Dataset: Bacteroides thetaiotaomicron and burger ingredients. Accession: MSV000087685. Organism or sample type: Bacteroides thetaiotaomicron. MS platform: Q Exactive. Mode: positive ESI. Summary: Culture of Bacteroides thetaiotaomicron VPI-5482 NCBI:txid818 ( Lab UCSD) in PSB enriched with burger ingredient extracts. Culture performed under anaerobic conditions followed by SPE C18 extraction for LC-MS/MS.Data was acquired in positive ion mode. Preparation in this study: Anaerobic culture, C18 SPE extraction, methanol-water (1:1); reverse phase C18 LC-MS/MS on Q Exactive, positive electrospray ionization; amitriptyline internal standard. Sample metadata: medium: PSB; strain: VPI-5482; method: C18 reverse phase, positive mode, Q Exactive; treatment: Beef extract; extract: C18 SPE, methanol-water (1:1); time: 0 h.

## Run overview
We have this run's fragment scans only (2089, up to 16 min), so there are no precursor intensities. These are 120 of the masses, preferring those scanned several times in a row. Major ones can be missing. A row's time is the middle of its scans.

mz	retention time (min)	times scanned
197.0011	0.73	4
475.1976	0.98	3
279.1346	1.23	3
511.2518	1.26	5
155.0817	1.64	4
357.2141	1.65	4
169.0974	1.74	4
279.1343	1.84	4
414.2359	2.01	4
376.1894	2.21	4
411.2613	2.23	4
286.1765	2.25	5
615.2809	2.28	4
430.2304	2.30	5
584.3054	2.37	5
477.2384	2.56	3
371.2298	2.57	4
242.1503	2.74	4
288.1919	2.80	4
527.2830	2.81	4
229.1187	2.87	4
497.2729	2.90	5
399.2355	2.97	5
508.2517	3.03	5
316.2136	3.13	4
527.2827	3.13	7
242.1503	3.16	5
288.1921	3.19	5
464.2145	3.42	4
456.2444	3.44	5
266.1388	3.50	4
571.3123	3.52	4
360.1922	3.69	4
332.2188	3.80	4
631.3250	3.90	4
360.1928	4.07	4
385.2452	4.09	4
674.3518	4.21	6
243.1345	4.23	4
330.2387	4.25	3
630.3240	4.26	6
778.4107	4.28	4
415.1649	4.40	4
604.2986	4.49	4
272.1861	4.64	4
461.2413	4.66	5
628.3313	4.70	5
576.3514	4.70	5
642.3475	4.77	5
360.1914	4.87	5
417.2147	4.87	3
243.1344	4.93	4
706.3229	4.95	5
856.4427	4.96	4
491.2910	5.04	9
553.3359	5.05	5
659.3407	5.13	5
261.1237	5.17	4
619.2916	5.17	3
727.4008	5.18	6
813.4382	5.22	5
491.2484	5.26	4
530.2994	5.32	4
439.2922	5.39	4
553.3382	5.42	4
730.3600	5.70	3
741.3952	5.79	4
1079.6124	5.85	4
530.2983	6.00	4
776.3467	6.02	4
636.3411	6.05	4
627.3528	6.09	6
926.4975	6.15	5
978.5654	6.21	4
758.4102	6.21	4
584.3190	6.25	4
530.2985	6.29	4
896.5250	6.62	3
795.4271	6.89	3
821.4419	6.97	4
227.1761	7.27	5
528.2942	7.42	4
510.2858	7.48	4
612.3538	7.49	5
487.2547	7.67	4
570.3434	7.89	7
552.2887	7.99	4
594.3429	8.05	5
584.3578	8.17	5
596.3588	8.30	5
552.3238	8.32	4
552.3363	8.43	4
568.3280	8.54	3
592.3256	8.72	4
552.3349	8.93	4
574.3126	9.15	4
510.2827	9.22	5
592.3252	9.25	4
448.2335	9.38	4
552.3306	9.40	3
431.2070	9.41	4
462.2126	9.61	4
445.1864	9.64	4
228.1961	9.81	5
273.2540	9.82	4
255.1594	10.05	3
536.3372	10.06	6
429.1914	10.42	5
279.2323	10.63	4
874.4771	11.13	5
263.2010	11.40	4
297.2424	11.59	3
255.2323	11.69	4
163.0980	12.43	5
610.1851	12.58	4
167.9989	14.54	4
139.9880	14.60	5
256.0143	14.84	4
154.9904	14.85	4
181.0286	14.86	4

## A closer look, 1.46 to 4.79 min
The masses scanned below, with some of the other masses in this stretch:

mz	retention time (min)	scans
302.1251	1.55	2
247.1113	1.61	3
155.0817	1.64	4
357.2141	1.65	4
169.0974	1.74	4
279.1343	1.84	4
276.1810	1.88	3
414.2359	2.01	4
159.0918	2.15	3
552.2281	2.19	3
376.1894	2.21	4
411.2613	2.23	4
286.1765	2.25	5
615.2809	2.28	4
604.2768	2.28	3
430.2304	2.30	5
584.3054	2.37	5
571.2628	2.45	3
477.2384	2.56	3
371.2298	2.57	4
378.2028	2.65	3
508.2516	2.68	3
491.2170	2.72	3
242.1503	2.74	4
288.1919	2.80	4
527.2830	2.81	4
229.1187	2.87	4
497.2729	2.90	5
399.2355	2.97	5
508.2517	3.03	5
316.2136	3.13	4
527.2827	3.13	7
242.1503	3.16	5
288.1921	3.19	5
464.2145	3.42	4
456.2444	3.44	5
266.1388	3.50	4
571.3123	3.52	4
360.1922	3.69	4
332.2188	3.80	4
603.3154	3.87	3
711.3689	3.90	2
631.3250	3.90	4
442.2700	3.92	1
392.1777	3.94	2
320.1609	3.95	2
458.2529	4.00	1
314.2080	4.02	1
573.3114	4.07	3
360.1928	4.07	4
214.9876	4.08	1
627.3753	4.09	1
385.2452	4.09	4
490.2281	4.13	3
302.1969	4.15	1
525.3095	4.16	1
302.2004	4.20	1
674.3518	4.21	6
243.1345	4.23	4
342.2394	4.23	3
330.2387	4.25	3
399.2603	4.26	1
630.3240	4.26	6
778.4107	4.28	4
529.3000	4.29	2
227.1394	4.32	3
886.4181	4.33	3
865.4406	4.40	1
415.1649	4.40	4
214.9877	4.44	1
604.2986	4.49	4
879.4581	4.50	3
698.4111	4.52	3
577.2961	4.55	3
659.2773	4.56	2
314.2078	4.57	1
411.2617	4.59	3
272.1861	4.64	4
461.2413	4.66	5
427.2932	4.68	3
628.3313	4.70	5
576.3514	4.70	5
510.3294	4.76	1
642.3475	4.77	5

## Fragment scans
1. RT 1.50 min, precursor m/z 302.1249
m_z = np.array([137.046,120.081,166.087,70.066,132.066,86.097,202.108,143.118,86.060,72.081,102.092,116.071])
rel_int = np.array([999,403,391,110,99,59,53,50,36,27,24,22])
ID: Ranked ion formulas (unconfirmed): C14H16N5O3+ 0.59; C14H24NO2S2+ 0.35. If right, neutral C14H15N5O3, [M+H]+. Assuming C14H16N5O3+: fragments: 166.087 C9H12NO2+, 137.046 C5H5N4O+, 132.066 C5H10NO3+, 120.081 C8H10N+, 70.066 C4H8N+.

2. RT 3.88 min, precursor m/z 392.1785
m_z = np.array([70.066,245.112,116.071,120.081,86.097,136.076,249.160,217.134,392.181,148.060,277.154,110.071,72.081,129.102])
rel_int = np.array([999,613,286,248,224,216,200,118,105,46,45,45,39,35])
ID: Low-mass fragments fit 136.076 C8H10NO+, 120.081 C8H10N+, 116.071 C5H10NO2+, 86.097 C5H12N+, 70.066 C4H8N+. Possible markers: 136.076 (tyrosine immonium), 120.081 (phenylalanine immonium), 86.097 (leucine or isoleucine immonium).

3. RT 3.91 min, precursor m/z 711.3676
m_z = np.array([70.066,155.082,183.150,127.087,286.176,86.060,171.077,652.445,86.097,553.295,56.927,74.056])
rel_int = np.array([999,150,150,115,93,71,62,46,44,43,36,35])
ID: Ion C31H51N8O11+, likely [M+H]+ of C31H50N8O11; structure open. Likely class: Polypeptides.
Assigned peaks: 70.066 C4H8N+; 86.060 C4H8NO+; 86.097 C5H12N+; 127.087 C6H11N2O+; 155.082 C7H11N2O2+; 171.077 C7H11N2O3+; 183.150 C10H19N2O+; 286.176 C13H24N3O4+; 553.295 C20H41N8O10+

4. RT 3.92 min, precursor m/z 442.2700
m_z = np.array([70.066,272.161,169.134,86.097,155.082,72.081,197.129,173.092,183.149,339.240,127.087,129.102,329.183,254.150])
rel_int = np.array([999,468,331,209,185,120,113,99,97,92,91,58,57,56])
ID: Ranked ion formulas (unconfirmed): C25H36N3O4+ 0.67. If right, neutral C25H35N3O4, [M+H]+. Assuming C25H36N3O4+: fragments: 272.161 C12H22N3O4+, 254.150 C12H20N3O3+, 197.129 C10H17N2O2+, 183.149 C10H19N2O+, 173.092 C7H13N2O3+, 169.134 C9H17N2O+, 155.082 C7H11N2O2+, 129.102 C6H13N2O+, 127.087 C6H11N2O+, 86.097 C5H12N+, 72.081 C4H10N+, 70.066 C4H8N+.

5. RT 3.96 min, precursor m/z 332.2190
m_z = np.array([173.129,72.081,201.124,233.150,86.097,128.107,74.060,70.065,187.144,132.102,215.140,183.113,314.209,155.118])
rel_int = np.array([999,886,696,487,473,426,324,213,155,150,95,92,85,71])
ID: Ion C15H30N3O5+, likely [M+H]+ of C15H29N3O5; structure open.
Assigned peaks: 70.065 C4H8N+; 72.081 C4H10N+; 74.060 C3H8NO+; 86.097 C5H12N+; 128.107 C7H14NO+; 132.102 C6H14NO2+; 155.118 C8H15N2O+; 173.129 C8H17N2O2+; 183.113 C9H15N2O2+; 187.144 C9H19N2O2+; 201.124 C9H17N2O3+; 215.140 C10H19N2O3+; 233.150 C10H21N2O4+; 314.209 C15H28N3O4+
Candidates for C15H29N3O5 [M+H]+, with the chance of each: Thr-Val-Leu, CC(C)CC(NC(=O)C(NC(=O)C(N)C(C)O)C(C)C)C(=O)O 20%; Thr-Val-Ile, CCC(C)C(NC(=O)C(NC(=O)C(N)C(C)O)C(C)C)C(=O)O 14%; something else 66%

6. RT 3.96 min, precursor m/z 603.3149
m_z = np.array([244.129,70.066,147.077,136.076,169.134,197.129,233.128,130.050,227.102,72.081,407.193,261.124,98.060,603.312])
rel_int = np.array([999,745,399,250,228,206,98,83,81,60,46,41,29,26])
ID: [M+H]+ of C29H42N6O8; probably CC(C)C(N)C(=O)N1CCCC1C(=O)NC(Cc1ccc(O)cc1)C(=O)N1CCCC1C(=O)NC(CCC(N)=O)C(=O)O or a near isomer.
Assigned peaks: 70.066 C4H8N+; 72.081 C4H10N+; 130.050 C5H8NO3+; 136.076 C8H10NO+; 147.077 C5H11N2O3+; 169.134 C9H17N2O+; 197.129 C10H17N2O2+; 227.102 C10H15N2O4+; 233.128 C13H17N2O2+; 244.129 C10H18N3O4+; 261.124 C14H17N2O3+; 407.193 C19H27N4O6+; 603.312 precursor

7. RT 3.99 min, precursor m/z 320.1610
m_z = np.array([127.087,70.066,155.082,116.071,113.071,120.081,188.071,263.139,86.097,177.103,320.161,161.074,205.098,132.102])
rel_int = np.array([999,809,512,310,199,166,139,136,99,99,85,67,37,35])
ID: Tentatively Gly-Phe-Pro, NCC(=O)NC(Cc1ccccc1)C(=O)N1CCCC1C(=O)O or a related isomer (C16H21N3O4, [M+H]+). Likely class: Carboxylic acids and derivatives.
Assigned peaks: 70.066 C4H8N+; 86.097 C5H12N+; 113.071 C5H9N2O+; 116.071 C5H10NO2+; 120.081 C8H10N+; 127.087 C6H11N2O+; 155.082 C7H11N2O2+; 177.103 C10H13N2O+; 188.071 C11H10NO2+; 263.139 C14H19N2O3+; 320.161 precursor
Candidates for C16H21N3O4 [M+H]+, with the chance of each: Gly-Phe-Pro, NCC(=O)NC(Cc1ccccc1)C(=O)N1CCCC1C(=O)O 34%; Gly-Pro-Phe, NCC(=O)N1CCCC1C(=O)NC(Cc1ccccc1)C(=O)O 15%; something else 51%

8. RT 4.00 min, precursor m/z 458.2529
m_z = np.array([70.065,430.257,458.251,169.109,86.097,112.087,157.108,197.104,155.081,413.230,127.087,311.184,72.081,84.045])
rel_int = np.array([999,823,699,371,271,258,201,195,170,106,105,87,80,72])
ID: Tentative composition C22H32N7O4+. Likely class: Carboxylic acids and derivatives.
Assigned peaks: 70.065 C4H8N+; 72.081 C4H10N+; 84.045 C4H6NO+; 86.097 C5H12N+; 112.087 C5H10N3+; 127.087 C6H11N2O+; 155.081 C7H11N2O2+; 157.108 C6H13N4O+; 169.109 C7H13N4O+; 197.104 C8H13N4O2+; 311.184 C13H23N6O3+; 413.230 C21H29N6O3+; 430.257 C21H32N7O3+; 458.251 precursor
Candidates for C22H31N7O4 [M+H]+, with the chance of each: N=C(N)NCCCC1NC(=O)CNC(=O)C2CCCN2C(=O)C(Cc2ccccc2)NC1=O (in silico) 8%; N=C(N)NCCCC1NC(=O)C(Cc2ccccc2)NC(=O)C2CCCN2C(=O)CNC1=O (in silico) 4%; something else 88%

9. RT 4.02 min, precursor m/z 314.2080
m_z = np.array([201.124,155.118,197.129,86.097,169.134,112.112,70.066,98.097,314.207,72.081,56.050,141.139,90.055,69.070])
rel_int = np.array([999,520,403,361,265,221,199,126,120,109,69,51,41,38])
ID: Ion C15H28N3O4+, likely [M+H]+ of C15H27N3O4; structure open. Likely class: Carboxylic acids and derivatives.
Assigned peaks: 56.050 C3H6N+; 70.066 C4H8N+; 72.081 C4H10N+; 86.097 C5H12N+; 90.055 C3H8NO2+; 98.097 C6H12N+; 112.112 C7H14N+; 141.139 C8H17N2+; 155.118 C8H15N2O+; 169.134 C9H17N2O+; 197.129 C10H17N2O2+; 201.124 C9H17N2O3+; 314.207 precursor

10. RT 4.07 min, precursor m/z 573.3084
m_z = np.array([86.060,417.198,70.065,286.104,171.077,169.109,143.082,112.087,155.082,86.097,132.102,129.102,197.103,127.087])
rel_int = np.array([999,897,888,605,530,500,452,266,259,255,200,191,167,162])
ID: Low-mass fragments fit 171.077 C7H11N2O3+, 169.109 C7H13N4O+, 155.082 C7H11N2O2+, 143.082 C6H11N2O2+, 132.102 C6H14NO2+, 129.102 C6H13N2O+, 127.087 C6H11N2O+, 112.087 C5H10N3+, 86.097 C5H12N+, 86.060 C4H8NO+, 70.065 C4H8N+. Possible markers: 86.097 (leucine or isoleucine immonium), 70.065 (proline immonium).

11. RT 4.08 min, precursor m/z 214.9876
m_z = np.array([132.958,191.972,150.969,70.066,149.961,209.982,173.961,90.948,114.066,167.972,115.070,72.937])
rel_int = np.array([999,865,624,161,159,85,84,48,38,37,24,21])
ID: Reads as inorganic or metal-containing ion.

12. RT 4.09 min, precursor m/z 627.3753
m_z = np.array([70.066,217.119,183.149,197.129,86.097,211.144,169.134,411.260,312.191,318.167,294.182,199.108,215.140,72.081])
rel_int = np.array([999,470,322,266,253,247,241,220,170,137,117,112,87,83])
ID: Tentatively CCC(C)C(NC(=O)C1CCCN1C(=O)C(N)C(C)C)C(=O)NC(C(=O)N1CCCC1C(=O)NC(C(=O)O)C(C)O)C(C)O or a related isomer (C29H50N6O9, [M+H]+). Likely class: Polypeptides.
Assigned peaks: 70.066 C4H8N+; 72.081 C4H10N+; 86.097 C5H12N+; 169.134 C9H17N2O+; 183.149 C10H19N2O+; 197.129 C10H17N2O2+; 199.108 C9H15N2O3+; 211.144 C11H19N2O2+; 215.140 C10H19N2O3+; 217.119 C9H17N2O4+; 294.182 C15H24N3O3+; 318.167 C13H24N3O6+
Candidates for C29H50N6O9 [M+H]+, with the chance of each: CCC(C)C(NC(=O)C1CCCN1C(=O)C(N)C(C)C)C(=O)NC(C(=O)N1CCCC1C(=O)NC(C(=O)O)C(C)O)C(C)O 12%; CC(C)CC(NC(=O)C1CCCN1C(=O)C(N)C(C)C)C(=O)NC(C(=O)N1CCCC1C(=O)NC(C(=O)O)C(C)O)C(C)O (in silico) 3%; something else 85%

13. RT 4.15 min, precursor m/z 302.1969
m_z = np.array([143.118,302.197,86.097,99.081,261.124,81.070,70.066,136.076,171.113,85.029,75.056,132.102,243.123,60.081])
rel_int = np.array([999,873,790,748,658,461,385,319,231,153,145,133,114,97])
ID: Tentative composition C15H28NO5+. This spectrum alone may not be enough to confirm it.
Assigned peaks: 60.081 C3H10N+; 70.066 C4H8N+; 81.070 C6H9+; 85.029 C4H5O2+; 86.097 C5H12N+; 99.081 C6H11O+; 132.102 C6H14NO2+; 136.076 C8H10NO+; 243.123 C12H19O5+; 302.197 precursor

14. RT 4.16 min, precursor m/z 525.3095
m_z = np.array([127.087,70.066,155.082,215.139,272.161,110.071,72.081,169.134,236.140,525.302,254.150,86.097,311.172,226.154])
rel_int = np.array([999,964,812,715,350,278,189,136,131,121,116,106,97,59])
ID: Low-mass fragments fit 169.134 C9H17N2O+, 155.082 C7H11N2O2+, 127.087 C6H11N2O+, 110.071 C5H8N3+, 86.097 C5H12N+, 72.081 C4H10N+, 70.066 C4H8N+. Possible markers: 110.071 (histidine immonium), 70.066 (proline immonium).

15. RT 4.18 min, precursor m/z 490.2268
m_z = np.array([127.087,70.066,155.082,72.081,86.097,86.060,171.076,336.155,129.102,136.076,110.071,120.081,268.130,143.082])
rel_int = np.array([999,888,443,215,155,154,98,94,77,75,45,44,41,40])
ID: Low-mass fragments fit 171.076 C7H11N2O3+, 155.082 C7H11N2O2+, 136.076 C8H10NO+, 129.102 C6H13N2O+, 127.087 C6H11N2O+, 86.097 C5H12N+, 86.060 C4H8NO+, 72.081 C4H10N+, 70.066 C4H8N+. Possible markers: 86.097 (leucine or isoleucine immonium), 70.066 (proline immonium).

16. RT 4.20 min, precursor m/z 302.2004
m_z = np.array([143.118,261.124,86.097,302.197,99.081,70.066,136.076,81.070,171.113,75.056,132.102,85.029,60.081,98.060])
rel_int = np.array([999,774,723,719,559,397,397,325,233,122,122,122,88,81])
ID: Low-mass fragments fit 143.118 C7H15N2O+, 99.081 C6H11O+, 98.060 C5H8NO+, 86.097 C5H12N+, 85.029 C4H5O2+, 81.070 C6H9+, 75.056 C2H7N2O+, 70.066 C4H8N+, 60.081 C3H10N+. Possible markers: 86.097 (leucine or isoleucine immonium), 70.066 (proline immonium).

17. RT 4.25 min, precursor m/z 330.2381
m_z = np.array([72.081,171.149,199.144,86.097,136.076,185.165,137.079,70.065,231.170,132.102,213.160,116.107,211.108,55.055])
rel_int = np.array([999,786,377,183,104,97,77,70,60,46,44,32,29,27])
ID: Ion C16H32N3O4+, likely [M+H]+ of C16H31N3O4; structure open.
Assigned peaks: 70.065 C4H8N+; 72.081 C4H10N+; 86.097 C5H12N+; 132.102 C6H14NO2+; 136.076 C8H10NO+; 171.149 C9H19N2O+; 185.165 C10H21N2O+; 199.144 C10H19N2O2+; 213.160 C11H21N2O2+; 231.170 C11H23N2O3+
Candidates for C16H31N3O4 [M+H]+, with the chance of each: Val-Val-Leu, CC(C)CC(NC(=O)C(NC(=O)C(N)C(C)C)C(C)C)C(=O)O 29%; Val-Val-Ile, CCC(C)C(NC(=O)C(NC(=O)C(N)C(C)C)C(C)C)C(=O)O 18%; something else 53%

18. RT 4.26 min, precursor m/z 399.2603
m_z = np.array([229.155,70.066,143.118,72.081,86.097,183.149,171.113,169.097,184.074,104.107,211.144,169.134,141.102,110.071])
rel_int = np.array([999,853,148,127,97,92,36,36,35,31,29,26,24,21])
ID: Tentatively CCC(C)C(NC(=O)C1CCCN1C(=O)C(NC(=O)C(C)N)C(C)C)C(=O)O or a related isomer (C19H34N4O5, [M+H]+).
Assigned peaks: 70.066 C4H8N+; 72.081 C4H10N+; 86.097 C5H12N+; 143.118 C7H15N2O+; 183.149 C10H19N2O+; 229.155 C11H21N2O3+
Candidates for C19H34N4O5 [M+H]+, with the chance of each: CCC(C)C(NC(=O)C1CCCN1C(=O)C(NC(=O)C(C)N)C(C)C)C(=O)O 36%; CC(C)CC(NC(=O)C1CCCN1C(=O)C(NC(=O)C(C)N)C(C)C)C(=O)O (in silico) 3%; something else 61%

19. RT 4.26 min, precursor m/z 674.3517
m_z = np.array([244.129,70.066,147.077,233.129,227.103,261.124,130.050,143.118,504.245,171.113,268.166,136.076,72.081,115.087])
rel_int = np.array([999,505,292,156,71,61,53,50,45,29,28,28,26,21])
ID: Tentatively CC(N)C(=O)NC(C(=O)N1CCCC1C(=O)NC(Cc1ccc(O)cc1)C(=O)N1CCCC1C(=O)NC(CCC(N)=O)C(=O)O)C(C)C or a related isomer (C32H47N7O9, [M+H]+). Likely class: Carboxylic acids and derivatives.
Assigned peaks: 70.066 C4H8N+; 130.050 C5H8NO3+; 143.118 C7H15N2O+; 147.077 C5H11N2O3+; 227.103 C10H15N2O4+; 233.129 C13H17N2O2+; 244.129 C10H18N3O4+; 261.124 C14H17N2O3+; 504.245 C24H34N5O7+
Candidates for C32H47N7O9 [M+H]+, with the chance of each: CC(N)C(=O)NC(C(=O)N1CCCC1C(=O)NC(Cc1ccc(O)cc1)C(=O)N1CCCC1C(=O)NC(CCC(N)=O)C(=O)O)C(C)C 37%; something else 63%

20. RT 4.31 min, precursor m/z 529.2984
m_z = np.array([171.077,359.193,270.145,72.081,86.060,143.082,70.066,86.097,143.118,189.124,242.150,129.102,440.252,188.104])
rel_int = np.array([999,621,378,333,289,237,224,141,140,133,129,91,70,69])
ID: Ion C23H41N6O8+, likely [M+H]+ of C23H40N6O8; structure open. Likely class: Carboxylic acids and derivatives.
Assigned peaks: 70.066 C4H8N+; 72.081 C4H10N+; 86.060 C4H8NO+; 86.097 C5H12N+; 129.102 C6H13N2O+; 143.082 C6H11N2O2+; 143.118 C7H15N2O+; 171.077 C7H11N2O3+; 188.104 C7H14N3O3+; 189.124 C8H17N2O3+; 242.150 C11H20N3O3+; 270.145 C12H20N3O4+; 359.193 C15H27N4O6+; 440.252 C20H34N5O6+

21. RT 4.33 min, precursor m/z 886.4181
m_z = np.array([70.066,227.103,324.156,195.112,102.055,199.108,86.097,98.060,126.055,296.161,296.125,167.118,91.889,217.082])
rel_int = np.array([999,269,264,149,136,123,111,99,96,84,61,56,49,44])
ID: Low-mass fragments fit 167.118 C9H15N2O+, 126.055 C6H8NO2+, 102.055 C4H8NO2+, 98.060 C5H8NO+, 86.097 C5H12N+, 70.066 C4H8N+. Possible markers: 70.066 (proline immonium).

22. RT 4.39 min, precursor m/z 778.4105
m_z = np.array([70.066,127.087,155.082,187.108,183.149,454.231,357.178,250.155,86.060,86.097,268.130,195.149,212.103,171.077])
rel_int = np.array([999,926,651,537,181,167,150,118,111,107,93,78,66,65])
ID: Ion C35H56N9O11+, likely [M+H]+ of C35H55N9O11; structure open.
Assigned peaks: 70.066 C4H8N+; 86.060 C4H8NO+; 86.097 C5H12N+; 127.087 C6H11N2O+; 155.082 C7H11N2O2+; 171.077 C7H11N2O3+; 183.149 C10H19N2O+; 187.108 C8H15N2O3+; 195.149 C11H19N2O+; 212.103 C9H14N3O3+; 250.155 C13H20N3O2+
Candidates for C35H55N9O11 [M+H]+, with the chance of each: CC(C)CC(NC(=O)C1CCCN1C(=O)CN)C(=O)NCC(=O)N1CCCC1C(=O)N1CC(O)CC1C(=O)NCC(=O)N1CCCC1C(=O)NC(C)C(=O)O (in silico) 11%; something else 89%

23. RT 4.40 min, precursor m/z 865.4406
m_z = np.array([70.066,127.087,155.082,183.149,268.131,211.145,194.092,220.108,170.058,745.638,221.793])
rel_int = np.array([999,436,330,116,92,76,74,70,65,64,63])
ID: Low-mass fragments fit 155.082 C7H11N2O2+, 127.087 C6H11N2O+, 70.066 C4H8N+. Possible markers: 70.066 (proline immonium).

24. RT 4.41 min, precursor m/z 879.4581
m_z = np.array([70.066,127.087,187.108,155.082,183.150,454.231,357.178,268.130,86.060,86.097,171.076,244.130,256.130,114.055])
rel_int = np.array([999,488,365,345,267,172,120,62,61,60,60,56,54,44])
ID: Tentative composition C39H63N10O13+.
Assigned peaks: 70.066 C4H8N+; 86.060 C4H8NO+; 86.097 C5H12N+; 114.055 C5H8NO2+; 127.087 C6H11N2O+; 155.082 C7H11N2O2+; 171.076 C7H11N2O3+; 183.150 C10H19N2O+; 187.108 C8H15N2O3+; 244.130 C10H18N3O4+; 256.130 C11H18N3O4+

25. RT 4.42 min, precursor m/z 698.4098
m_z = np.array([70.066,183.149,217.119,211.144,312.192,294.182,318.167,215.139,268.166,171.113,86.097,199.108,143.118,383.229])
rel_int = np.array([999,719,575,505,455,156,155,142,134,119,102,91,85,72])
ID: Ion C32H56N7O10+, likely [M+H]+ of C32H55N7O10; structure open.
Assigned peaks: 70.066 C4H8N+; 86.097 C5H12N+; 143.118 C7H15N2O+; 171.113 C8H15N2O2+; 183.149 C10H19N2O+; 199.108 C9H15N2O3+; 211.144 C11H19N2O2+; 215.139 C10H19N2O3+; 217.119 C9H17N2O4+; 268.166 C13H22N3O3+; 294.182 C15H24N3O3+; 312.192 C15H26N3O4+

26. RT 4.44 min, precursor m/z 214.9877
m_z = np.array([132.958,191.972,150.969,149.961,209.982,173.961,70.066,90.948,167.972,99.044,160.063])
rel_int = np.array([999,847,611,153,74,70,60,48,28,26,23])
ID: Reads as inorganic or metal-containing ion.

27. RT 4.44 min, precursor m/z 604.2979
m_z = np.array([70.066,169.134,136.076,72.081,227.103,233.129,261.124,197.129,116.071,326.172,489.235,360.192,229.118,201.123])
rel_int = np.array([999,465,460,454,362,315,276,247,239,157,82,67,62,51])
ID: Tentatively beta-casochemotide-1, CC(C)C(NC(=O)C1CCCN1C(=O)C(N)Cc1ccc(O)cc1)C(=O)NC(CCC(=O)O)C(=O)N1CCCC1C(=O)O or a related isomer (C29H41N5O9, [M+H]+). Likely class: Polypeptides.
Assigned peaks: 70.066 C4H8N+; 72.081 C4H10N+; 116.071 C5H10NO2+; 136.076 C8H10NO+; 169.134 C9H17N2O+; 197.129 C10H17N2O2+; 201.123 C9H17N2O3+; 227.103 C10H15N2O4+; 229.118 C10H17N2O4+; 233.129 C13H17N2O2+; 261.124 C14H17N2O3+; 326.172 C15H24N3O5+; 360.192 C19H26N3O4+; 489.235 C24H33N4O7+
Candidates for C29H41N5O9 [M+H]+, with the chance of each: beta-casochemotide-1, CC(C)C(NC(=O)C1CCCN1C(=O)C(N)Cc1ccc(O)cc1)C(=O)NC(CCC(=O)O)C(=O)N1CCCC1C(=O)O 50%; something else 50%

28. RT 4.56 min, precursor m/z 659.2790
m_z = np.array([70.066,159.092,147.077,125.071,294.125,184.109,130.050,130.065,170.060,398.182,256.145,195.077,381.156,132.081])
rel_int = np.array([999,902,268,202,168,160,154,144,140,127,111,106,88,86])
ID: [M+H]+ of C29H38N8O10; probably NC(=O)CCC(NC(=O)C(CC(=O)O)NC(=O)C(Cc1c[nH]c2ccccc12)NC(=O)C1CCCN1C(=O)C(N)CC(N)=O)C(=O)O or a near isomer. Likely class: Polypeptides.
Assigned peaks: 70.066 C4H8N+; 125.071 C6H9N2O+; 130.050 C5H8NO3+; 130.065 C9H8N+; 132.081 C9H10N+; 147.077 C5H11N2O3+; 159.092 C10H11N2+; 170.060 C11H8NO+; 184.109 C8H14N3O2+; 195.077 C9H11N2O3+; 256.145 C15H18N3O+; 294.125 C17H16N3O2+

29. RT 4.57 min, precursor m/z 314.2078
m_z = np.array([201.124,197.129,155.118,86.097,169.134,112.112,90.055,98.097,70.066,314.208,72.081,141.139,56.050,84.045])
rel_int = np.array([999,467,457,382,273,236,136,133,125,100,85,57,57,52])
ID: Ion C15H28N3O4+, likely [M+H]+ of C15H27N3O4; structure open. Likely class: Carboxylic acids and derivatives.
Assigned peaks: 56.050 C3H6N+; 70.066 C4H8N+; 72.081 C4H10N+; 84.045 C4H6NO+; 86.097 C5H12N+; 90.055 C3H8NO2+; 98.097 C6H12N+; 112.112 C7H14N+; 141.139 C8H17N2+; 155.118 C8H15N2O+; 169.134 C9H17N2O+; 197.129 C10H17N2O2+; 201.124 C9H17N2O3+; 314.208 precursor

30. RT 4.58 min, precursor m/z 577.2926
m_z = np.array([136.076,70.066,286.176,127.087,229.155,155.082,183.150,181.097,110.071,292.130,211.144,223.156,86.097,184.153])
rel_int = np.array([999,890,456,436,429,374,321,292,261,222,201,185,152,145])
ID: Low-mass fragments fit 155.082 C7H11N2O2+, 136.076 C8H10NO+, 127.087 C6H11N2O+, 110.071 C5H8N3+, 86.097 C5H12N+, 70.066 C4H8N+. Possible markers: 136.076 (tyrosine immonium), 110.071 (histidine immonium), 86.097 (leucine or isoleucine immonium).

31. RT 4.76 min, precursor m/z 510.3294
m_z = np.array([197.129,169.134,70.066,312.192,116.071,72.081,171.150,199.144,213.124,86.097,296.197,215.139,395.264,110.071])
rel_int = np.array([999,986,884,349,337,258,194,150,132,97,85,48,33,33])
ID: [M+H]+ of C25H43N5O6; probably CC(C)C(N)C(=O)NC(C(=O)N1CCCC1C(=O)NC(C(=O)N1CCCC1C(=O)O)C(C)C)C(C)C or a near isomer.
Assigned peaks: 70.066 C4H8N+; 72.081 C4H10N+; 86.097 C5H12N+; 116.071 C5H10NO2+; 169.134 C9H17N2O+; 171.150 C9H19N2O+; 197.129 C10H17N2O2+; 199.144 C10H19N2O2+; 213.124 C10H17N2O3+; 215.139 C10H19N2O3+; 296.197 C15H26N3O3+; 312.192 C15H26N3O4+

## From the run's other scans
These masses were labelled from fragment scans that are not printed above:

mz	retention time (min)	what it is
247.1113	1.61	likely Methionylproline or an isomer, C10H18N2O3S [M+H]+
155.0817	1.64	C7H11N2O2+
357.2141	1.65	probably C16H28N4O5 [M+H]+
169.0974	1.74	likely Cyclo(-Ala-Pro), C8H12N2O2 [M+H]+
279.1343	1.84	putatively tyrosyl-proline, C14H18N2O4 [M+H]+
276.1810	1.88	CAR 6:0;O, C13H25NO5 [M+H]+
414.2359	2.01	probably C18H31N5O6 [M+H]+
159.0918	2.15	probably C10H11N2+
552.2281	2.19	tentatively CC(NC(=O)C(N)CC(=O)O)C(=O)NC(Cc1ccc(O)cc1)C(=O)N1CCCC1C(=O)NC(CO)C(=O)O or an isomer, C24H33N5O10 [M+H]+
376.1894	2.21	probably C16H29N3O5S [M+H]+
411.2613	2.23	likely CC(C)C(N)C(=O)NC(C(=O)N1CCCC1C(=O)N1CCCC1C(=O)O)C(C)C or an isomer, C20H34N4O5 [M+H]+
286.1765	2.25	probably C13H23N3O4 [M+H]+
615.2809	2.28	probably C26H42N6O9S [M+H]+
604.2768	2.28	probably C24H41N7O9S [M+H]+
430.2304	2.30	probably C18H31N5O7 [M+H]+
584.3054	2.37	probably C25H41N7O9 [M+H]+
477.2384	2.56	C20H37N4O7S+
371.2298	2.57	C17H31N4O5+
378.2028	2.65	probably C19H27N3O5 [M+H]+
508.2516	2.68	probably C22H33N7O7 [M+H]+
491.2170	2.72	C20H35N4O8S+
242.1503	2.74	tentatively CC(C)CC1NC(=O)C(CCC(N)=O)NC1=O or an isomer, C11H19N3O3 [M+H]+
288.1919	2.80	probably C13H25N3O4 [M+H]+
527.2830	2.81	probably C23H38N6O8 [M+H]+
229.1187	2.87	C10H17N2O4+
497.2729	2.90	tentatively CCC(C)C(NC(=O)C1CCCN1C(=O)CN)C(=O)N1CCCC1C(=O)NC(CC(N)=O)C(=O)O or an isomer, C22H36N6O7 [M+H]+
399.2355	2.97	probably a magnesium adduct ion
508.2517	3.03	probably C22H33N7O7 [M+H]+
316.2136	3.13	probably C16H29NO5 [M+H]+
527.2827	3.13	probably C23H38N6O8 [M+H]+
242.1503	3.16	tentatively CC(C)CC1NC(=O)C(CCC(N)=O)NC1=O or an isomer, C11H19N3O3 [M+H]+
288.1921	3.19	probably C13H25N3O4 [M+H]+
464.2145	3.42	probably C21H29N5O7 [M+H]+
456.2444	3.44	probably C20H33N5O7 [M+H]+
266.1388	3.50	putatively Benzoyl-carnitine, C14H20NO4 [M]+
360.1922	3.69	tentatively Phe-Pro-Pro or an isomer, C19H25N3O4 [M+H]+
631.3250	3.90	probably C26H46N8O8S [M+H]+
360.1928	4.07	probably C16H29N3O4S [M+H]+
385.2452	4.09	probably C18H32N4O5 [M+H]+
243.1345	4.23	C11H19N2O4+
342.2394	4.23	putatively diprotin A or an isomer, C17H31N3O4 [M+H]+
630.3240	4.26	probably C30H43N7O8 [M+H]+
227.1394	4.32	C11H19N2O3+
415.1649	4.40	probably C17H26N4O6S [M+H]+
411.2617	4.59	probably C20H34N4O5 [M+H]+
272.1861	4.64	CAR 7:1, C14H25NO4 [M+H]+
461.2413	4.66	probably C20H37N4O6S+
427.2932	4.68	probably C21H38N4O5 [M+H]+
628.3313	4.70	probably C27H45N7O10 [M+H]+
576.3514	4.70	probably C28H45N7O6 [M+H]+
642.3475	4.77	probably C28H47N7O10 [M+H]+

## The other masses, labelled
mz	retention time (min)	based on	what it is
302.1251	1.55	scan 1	unknown
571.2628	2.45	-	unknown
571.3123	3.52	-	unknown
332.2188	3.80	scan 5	probably C15H29N3O5 [M+H]+
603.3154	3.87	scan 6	likely CC(C)C(N)C(=O)N1CCCC1C(=O)NC(Cc1ccc(O)cc1)C(=O)N1CCCC1C(=O)NC(CCC(N)=O)C(=O)O or an isomer, C29H42N6O8 [M+H]+
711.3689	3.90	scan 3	probably C31H50N8O11 [M+H]+
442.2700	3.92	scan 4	unknown
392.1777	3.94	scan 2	unknown
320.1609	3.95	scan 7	tentatively Gly-Phe-Pro or an isomer, C16H21N3O4 [M+H]+
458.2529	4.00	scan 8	tentatively C22H32N7O4+
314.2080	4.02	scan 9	probably C15H27N3O4 [M+H]+
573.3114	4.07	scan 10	unknown
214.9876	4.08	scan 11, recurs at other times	probably an inorganic or metal-containing ion (perhaps background, or a peak's tail)
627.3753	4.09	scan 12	tentatively CCC(C)C(NC(=O)C1CCCN1C(=O)C(N)C(C)C)C(=O)NC(C(=O)N1CCCC1C(=O)NC(C(=O)O)C(C)O)C(C)O or an isomer, C29H50N6O9 [M+H]+
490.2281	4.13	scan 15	unknown
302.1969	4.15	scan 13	tentatively C15H28NO5+
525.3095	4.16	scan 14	unknown
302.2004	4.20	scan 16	unknown
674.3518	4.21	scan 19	tentatively CC(N)C(=O)NC(C(=O)N1CCCC1C(=O)NC(Cc1ccc(O)cc1)C(=O)N1CCCC1C(=O)NC(CCC(N)=O)C(=O)O)C(C)C or an isomer, C32H47N7O9 [M+H]+
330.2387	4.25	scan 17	probably C16H31N3O4 [M+H]+
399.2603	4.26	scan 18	tentatively CCC(C)C(NC(=O)C1CCCN1C(=O)C(NC(=O)C(C)N)C(C)C)C(=O)O or an isomer, C19H34N4O5 [M+H]+
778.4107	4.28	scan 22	probably C35H55N9O11 [M+H]+
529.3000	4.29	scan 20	probably C23H40N6O8 [M+H]+
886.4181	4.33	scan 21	unknown
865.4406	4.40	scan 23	unknown
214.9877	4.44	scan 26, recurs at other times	probably an inorganic or metal-containing ion (perhaps background, or a peak's tail)
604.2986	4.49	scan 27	tentatively beta-casochemotide-1 or an isomer, C29H41N5O9 [M+H]+
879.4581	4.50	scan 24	tentatively C39H63N10O13+
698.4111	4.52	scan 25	probably C32H55N7O10 [M+H]+
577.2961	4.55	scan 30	unknown
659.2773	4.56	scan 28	likely NC(=O)CCC(NC(=O)C(CC(=O)O)NC(=O)C(Cc1c[nH]c2ccccc12)NC(=O)C1CCCN1C(=O)C(N)CC(N)=O)C(=O)O or an isomer, C29H38N8O10 [M+H]+
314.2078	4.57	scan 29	probably C15H27N3O4 [M+H]+
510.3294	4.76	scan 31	likely CC(C)C(N)C(=O)NC(C(=O)N1CCCC1C(=O)NC(C(=O)N1CCCC1C(=O)O)C(C)C)C(C)C or an isomer, C25H43N5O6 [M+H]+